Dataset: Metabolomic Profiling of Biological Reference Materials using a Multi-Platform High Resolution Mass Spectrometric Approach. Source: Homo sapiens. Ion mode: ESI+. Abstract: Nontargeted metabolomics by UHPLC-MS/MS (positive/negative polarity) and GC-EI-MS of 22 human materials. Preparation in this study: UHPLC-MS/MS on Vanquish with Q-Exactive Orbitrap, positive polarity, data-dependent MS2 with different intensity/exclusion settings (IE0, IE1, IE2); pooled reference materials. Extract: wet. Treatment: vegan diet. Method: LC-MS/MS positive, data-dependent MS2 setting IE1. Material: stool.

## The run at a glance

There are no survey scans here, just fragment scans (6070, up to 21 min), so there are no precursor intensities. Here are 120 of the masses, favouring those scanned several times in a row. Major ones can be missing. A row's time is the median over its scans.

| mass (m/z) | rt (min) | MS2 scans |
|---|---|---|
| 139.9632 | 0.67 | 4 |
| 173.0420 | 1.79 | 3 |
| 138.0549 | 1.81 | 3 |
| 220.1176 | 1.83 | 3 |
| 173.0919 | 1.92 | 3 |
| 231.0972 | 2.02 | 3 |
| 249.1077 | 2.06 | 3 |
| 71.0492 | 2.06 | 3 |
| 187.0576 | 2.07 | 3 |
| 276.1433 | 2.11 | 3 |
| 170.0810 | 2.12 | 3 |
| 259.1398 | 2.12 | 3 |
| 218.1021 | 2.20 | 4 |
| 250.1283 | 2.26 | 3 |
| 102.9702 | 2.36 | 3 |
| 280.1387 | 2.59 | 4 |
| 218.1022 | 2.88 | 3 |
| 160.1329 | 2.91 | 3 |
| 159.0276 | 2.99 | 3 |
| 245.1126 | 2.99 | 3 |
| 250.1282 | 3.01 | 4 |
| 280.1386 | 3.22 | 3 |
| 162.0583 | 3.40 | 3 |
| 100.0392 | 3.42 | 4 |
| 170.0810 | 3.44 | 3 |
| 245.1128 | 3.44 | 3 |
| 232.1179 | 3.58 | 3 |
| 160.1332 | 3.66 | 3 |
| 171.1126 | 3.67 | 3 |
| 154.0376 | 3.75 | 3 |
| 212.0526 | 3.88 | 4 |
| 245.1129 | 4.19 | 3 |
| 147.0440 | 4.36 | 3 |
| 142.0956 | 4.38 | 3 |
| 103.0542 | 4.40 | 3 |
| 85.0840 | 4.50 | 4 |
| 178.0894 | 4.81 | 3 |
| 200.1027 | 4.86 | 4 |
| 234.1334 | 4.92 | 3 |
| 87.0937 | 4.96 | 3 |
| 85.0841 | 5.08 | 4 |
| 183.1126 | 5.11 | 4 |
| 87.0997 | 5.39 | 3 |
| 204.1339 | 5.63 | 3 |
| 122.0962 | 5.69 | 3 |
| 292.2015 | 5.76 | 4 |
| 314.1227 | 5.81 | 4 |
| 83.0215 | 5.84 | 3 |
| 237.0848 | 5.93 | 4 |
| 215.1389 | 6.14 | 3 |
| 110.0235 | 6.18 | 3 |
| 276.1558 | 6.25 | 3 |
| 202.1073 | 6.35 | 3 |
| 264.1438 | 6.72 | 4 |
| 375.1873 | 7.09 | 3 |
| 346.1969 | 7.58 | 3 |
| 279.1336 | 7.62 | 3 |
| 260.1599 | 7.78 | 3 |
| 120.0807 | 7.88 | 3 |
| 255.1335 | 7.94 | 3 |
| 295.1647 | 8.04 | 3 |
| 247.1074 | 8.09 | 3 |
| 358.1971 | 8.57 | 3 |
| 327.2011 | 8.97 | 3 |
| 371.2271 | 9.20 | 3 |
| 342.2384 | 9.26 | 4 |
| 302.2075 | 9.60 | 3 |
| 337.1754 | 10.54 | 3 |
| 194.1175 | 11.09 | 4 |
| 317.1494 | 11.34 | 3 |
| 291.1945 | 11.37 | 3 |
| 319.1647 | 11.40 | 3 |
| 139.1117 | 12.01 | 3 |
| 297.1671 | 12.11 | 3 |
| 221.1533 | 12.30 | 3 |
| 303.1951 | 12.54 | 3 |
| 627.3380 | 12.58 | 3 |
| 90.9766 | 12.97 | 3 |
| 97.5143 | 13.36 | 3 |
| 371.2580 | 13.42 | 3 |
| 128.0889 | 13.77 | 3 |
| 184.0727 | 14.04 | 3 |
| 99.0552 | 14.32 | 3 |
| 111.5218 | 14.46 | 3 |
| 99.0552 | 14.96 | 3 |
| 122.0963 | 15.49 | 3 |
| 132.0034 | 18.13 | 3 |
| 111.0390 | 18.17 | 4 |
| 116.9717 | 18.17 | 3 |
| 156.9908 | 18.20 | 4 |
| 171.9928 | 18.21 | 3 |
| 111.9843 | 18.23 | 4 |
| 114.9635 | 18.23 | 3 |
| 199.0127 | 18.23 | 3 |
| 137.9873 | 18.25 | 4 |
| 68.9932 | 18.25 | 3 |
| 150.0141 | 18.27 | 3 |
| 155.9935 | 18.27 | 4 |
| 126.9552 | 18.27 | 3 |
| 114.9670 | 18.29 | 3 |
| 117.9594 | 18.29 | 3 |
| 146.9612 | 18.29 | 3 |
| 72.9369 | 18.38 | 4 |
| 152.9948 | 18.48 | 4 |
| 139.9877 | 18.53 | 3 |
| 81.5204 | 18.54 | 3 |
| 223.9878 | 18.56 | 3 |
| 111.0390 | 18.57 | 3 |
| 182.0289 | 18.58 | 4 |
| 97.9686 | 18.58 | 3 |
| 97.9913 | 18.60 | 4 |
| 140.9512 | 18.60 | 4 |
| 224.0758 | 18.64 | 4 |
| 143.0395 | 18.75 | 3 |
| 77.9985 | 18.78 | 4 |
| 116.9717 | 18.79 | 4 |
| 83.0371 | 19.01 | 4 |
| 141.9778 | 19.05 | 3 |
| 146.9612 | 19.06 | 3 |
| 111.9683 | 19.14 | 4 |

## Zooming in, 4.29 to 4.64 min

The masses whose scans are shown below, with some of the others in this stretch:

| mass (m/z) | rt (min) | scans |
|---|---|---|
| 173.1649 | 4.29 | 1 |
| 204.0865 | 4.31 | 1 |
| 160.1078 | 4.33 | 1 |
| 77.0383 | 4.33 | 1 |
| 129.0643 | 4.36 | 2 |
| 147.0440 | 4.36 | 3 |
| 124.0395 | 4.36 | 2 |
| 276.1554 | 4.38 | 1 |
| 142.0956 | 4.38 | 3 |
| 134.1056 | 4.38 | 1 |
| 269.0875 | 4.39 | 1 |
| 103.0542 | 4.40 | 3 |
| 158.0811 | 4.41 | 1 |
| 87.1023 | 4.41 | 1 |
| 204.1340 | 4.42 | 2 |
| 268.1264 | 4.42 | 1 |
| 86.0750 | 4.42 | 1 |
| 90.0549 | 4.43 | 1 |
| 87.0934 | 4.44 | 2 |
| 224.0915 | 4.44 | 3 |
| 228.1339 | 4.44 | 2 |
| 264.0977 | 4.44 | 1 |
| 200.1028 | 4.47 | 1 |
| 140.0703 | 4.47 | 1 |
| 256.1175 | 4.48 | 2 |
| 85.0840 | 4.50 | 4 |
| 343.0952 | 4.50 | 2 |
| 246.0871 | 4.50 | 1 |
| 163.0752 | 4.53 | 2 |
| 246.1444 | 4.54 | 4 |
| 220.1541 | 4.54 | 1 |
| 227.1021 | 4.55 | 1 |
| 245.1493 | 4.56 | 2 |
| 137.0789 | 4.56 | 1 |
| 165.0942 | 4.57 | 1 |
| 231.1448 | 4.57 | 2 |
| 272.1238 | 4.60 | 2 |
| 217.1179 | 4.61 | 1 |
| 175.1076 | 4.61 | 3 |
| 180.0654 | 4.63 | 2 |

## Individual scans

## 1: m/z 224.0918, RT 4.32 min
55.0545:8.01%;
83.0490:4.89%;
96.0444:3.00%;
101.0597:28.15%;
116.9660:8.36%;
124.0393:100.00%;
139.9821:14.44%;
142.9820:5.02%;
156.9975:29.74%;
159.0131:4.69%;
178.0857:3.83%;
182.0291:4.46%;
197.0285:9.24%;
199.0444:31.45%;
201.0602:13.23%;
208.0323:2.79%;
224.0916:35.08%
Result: Ion C11H14NO4+, likely [M]+ of C11H14NO4; structure open.
Chance of each structure for C11H14NO4 [M]+:
  O=C(O)CCCC[n+]1cccc(C(=O)O)c1 (in silico), p=0.20
  none of these, p=0.80

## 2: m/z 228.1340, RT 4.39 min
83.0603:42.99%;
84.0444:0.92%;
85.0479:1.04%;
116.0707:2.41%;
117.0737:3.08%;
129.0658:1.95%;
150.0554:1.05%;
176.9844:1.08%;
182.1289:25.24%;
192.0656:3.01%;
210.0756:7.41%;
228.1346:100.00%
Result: Peaks explained: 182.1289 C9H16N3O+, 83.0603 C4H7N2+. Best ion formula, uncertain: C10H18N3O3+. Class: Carboxylic acids and derivatives.

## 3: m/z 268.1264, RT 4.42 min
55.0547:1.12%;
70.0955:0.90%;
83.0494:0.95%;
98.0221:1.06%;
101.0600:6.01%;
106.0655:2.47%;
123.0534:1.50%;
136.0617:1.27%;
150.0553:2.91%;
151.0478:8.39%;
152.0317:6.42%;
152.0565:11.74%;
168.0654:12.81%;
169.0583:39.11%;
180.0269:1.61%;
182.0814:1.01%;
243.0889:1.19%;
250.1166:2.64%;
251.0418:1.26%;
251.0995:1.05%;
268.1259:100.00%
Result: Ion C10H19N3NaO4+, likely [M+Na]+ of C10H19N3O4; structure open. This scan alone may not settle the call.
Chance of each structure for C10H19N3O4 [M+Na]+:
  H-Val-Gln-OH, CC(C)C(N)C(=O)NC(CCC(N)=O)C(=O)O, p=0.21
  Glutaminyl-Valine, CC(C)C(NC(=O)C(N)CCC(N)=O)C(=O)O, p=0.04
  none of these, p=0.75

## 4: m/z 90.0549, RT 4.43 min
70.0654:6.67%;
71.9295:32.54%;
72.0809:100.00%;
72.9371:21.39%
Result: Best ion formula, uncertain: C3H8NO2+. Much of the strong signal is not assigned to this ion.

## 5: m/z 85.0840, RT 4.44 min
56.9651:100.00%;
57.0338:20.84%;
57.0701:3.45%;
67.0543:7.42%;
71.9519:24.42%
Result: Ion formula C5H10N+; adduct and structure open. The selected precursor is its M+1 isotope peak.

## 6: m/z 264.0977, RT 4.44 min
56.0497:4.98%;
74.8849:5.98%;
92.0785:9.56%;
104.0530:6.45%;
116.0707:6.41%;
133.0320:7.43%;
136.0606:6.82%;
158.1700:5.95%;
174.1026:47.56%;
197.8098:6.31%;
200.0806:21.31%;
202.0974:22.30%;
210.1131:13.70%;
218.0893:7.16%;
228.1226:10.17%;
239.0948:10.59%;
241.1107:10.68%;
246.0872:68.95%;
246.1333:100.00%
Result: Mass differences fit H2O to 246.0872. Small ions: 174.1026 C10H12N3+, 116.0707 C5H10NO2+. No formula scored well. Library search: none.

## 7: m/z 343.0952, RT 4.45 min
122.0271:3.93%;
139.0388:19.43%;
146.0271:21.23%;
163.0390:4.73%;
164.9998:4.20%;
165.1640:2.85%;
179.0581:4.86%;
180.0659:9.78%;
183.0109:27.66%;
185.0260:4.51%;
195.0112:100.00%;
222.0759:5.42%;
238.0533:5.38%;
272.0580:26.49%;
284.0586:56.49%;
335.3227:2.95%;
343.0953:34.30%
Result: Assigned product ions: 284.0586 C12H14NO5S+, 272.0580 C11H14NO5S+, 195.0112 C9H7O3S+, 183.0109 C8H7O3S+. Ion C14H19N2O6S+, likely [M+H]+ of C14H18N2O6S; structure open. Class: Carboxylic acids and derivatives.

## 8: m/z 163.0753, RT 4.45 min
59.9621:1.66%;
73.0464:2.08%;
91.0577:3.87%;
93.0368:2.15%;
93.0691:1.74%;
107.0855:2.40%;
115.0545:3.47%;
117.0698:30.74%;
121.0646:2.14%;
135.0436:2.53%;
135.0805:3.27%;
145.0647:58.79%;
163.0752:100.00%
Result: Ion formula C10H11O2+; adduct and structure open.

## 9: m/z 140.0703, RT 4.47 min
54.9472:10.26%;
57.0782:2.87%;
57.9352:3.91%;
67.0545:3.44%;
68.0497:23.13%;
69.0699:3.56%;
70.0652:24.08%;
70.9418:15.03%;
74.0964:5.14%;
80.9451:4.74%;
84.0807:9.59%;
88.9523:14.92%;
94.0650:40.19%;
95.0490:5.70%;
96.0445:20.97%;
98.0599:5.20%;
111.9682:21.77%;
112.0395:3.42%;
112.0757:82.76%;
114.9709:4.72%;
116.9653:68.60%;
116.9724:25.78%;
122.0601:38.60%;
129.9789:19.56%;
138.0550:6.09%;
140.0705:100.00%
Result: Assigned ions: 122.0601 C7H8NO+, 112.0757 C6H10NO+, 96.0445 C5H6NO+, 94.0650 C6H8N+, 70.0652 C4H8N+, 68.0497 C4H6N+. Ion formula C7H10NO2+; adduct and structure open.

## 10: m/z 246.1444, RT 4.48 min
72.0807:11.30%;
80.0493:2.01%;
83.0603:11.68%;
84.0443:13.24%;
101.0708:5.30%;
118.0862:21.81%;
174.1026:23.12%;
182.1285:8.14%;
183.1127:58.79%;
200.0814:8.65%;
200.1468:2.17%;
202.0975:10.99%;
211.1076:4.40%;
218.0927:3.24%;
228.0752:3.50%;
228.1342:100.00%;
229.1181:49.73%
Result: Fragments: 229.1181 C10H17N2O4+, 228.1342 C10H18N3O3+, 183.1127 C9H15N2O2+, 174.1026 C10H12N3+, 118.0862 C5H12NO2+, 84.0443 C4H6NO+. Ion C10H20N3O4+, likely [M+H]+ of C10H19N3O4; structure open. Class: Carboxylic acids and derivatives.
Chance of each structure for C10H19N3O4 [M+H]+:
  Glutaminyl-Valine, CC(C)C(NC(=O)C(N)CCC(N)=O)C(=O)O, p=0.24
  none of these, p=0.76

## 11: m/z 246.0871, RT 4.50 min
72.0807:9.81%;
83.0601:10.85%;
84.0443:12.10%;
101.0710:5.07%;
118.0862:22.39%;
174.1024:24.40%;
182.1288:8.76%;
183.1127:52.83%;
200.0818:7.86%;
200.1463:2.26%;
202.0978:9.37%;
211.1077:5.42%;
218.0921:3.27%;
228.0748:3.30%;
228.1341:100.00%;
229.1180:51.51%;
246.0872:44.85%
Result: Best ion formula, uncertain: C12H12N3O3+. Another ion of the same compound would help confirm this. Much of the strong signal is not assigned to this ion.

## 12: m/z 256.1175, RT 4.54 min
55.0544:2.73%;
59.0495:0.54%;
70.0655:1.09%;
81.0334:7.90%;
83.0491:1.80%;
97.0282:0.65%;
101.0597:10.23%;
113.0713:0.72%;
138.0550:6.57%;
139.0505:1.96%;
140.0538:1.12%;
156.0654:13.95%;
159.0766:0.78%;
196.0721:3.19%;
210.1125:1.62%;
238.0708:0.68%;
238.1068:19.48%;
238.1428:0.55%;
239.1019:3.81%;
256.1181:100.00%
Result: Fragment formulas: 238.1068 C12H16NO4+, 156.0654 C7H10NO3+, 101.0597 C5H9O2+. Ion formula C12H18NO5+; adduct and structure open.

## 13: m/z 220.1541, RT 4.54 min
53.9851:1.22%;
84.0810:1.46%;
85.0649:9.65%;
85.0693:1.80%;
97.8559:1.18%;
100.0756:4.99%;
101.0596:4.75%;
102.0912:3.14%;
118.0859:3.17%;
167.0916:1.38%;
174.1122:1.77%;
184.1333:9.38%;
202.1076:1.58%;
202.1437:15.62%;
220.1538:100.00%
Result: Ion C10H22NO4+, likely [M+H]+ of C10H21NO4; structure open.

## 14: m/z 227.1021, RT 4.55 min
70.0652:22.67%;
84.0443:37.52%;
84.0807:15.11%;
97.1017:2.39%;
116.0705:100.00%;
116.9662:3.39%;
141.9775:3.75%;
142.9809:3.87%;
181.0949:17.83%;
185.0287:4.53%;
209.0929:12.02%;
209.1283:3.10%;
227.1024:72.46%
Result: Characteristic ions: 70.0652 pyrrolinium (proline/pyrrolidine immonium). [M+H]+ of PyroGlu-Pro (C10H14N2O4); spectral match. O=C1CCC(C(=O)N2CCCC2C(=O)O)N1. Compound class: Carboxylic acids and derivatives.

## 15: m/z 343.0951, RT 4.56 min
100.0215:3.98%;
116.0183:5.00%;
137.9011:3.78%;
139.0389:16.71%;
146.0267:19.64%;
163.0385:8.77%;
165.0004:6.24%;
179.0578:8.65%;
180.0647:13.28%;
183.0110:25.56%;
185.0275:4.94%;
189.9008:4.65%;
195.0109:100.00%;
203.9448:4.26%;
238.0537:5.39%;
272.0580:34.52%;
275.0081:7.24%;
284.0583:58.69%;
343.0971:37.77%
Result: Ion C14H19N2O6S+, likely [M+H]+ of C14H18N2O6S; structure open. Class: Carboxylic acids and derivatives.

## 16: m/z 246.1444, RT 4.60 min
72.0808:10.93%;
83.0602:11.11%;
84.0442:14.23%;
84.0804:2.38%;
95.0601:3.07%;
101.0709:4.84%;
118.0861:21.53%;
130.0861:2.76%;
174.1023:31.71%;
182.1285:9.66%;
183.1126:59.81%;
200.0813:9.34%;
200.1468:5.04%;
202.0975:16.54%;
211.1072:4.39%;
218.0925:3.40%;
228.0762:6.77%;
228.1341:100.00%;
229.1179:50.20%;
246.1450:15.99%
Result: Ion C10H20N3O4+, likely [M+H]+ of C10H19N3O4; structure open. Class: Carboxylic acids and derivatives.
Chance of each structure for C10H19N3O4 [M+H]+:
  Glutaminyl-Valine, CC(C)C(NC(=O)C(N)CCC(N)=O)C(=O)O, p=0.24
  none of these, p=0.76

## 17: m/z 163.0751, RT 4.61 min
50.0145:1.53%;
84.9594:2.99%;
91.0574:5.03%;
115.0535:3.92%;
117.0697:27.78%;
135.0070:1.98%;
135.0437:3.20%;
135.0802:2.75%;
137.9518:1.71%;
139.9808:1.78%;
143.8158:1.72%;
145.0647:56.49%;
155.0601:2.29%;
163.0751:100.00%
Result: Peaks explained: 145.0647 C10H9O+, 117.0697 C9H9+, 115.0535 C9H7+. Ion C10H11O2+, likely [M+H]+ of C10H10O2; structure open.

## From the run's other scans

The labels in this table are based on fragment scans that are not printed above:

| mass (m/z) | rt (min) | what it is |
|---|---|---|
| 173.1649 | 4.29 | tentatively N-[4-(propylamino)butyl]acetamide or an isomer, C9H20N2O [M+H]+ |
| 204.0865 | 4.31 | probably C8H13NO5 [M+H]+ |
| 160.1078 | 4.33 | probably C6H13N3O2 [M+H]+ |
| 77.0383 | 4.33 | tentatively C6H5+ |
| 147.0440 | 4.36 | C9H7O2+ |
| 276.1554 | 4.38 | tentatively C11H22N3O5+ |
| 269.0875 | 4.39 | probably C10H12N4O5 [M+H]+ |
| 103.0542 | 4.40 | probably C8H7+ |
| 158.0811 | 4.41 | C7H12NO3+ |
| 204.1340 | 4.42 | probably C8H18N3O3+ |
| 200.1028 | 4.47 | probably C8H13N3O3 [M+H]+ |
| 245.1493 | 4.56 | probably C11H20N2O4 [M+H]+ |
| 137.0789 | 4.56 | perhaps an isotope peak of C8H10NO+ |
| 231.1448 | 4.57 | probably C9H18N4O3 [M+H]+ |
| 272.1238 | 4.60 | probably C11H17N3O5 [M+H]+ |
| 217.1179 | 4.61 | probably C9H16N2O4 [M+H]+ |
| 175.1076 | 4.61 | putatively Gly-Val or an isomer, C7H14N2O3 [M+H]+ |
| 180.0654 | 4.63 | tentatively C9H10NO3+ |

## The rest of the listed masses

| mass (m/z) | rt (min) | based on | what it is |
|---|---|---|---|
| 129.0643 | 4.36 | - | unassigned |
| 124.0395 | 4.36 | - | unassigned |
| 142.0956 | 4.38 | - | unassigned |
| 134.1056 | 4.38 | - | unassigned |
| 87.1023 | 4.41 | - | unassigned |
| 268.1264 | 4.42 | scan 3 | probably C10H19N3O4 [M+Na]+ |
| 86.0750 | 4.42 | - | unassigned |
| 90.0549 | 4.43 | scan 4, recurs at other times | tentatively C3H8NO2+ (the spectrum may be mixed) (perhaps background, or a peak's tail) |
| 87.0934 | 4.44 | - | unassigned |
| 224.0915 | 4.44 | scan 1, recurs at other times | probably C11H14NO4 [M]+ (perhaps background, or a peak's tail) |
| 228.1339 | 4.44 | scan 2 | tentatively C10H18N3O3+ |
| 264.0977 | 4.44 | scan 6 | unassigned |
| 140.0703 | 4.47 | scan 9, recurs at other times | C7H10NO2+ (perhaps background, or a peak's tail) |
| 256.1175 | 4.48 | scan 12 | C12H18NO5+ |
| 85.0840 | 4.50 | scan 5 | perhaps an isotope peak of C5H10N+ |
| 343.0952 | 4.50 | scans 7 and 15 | probably C14H18N2O6S [M+H]+ |
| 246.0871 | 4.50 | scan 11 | tentatively C12H12N3O3+ (the spectrum may be mixed) |
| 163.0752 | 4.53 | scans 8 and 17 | probably C10H10O2 [M+H]+ |
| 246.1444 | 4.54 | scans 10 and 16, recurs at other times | probably C10H19N3O4 [M+H]+ (perhaps background, or a peak's tail) |
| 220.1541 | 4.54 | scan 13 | probably C10H21NO4 [M+H]+ |
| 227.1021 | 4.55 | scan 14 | putatively PyroGlu-Pro, C10H14N2O4 [M+H]+ |
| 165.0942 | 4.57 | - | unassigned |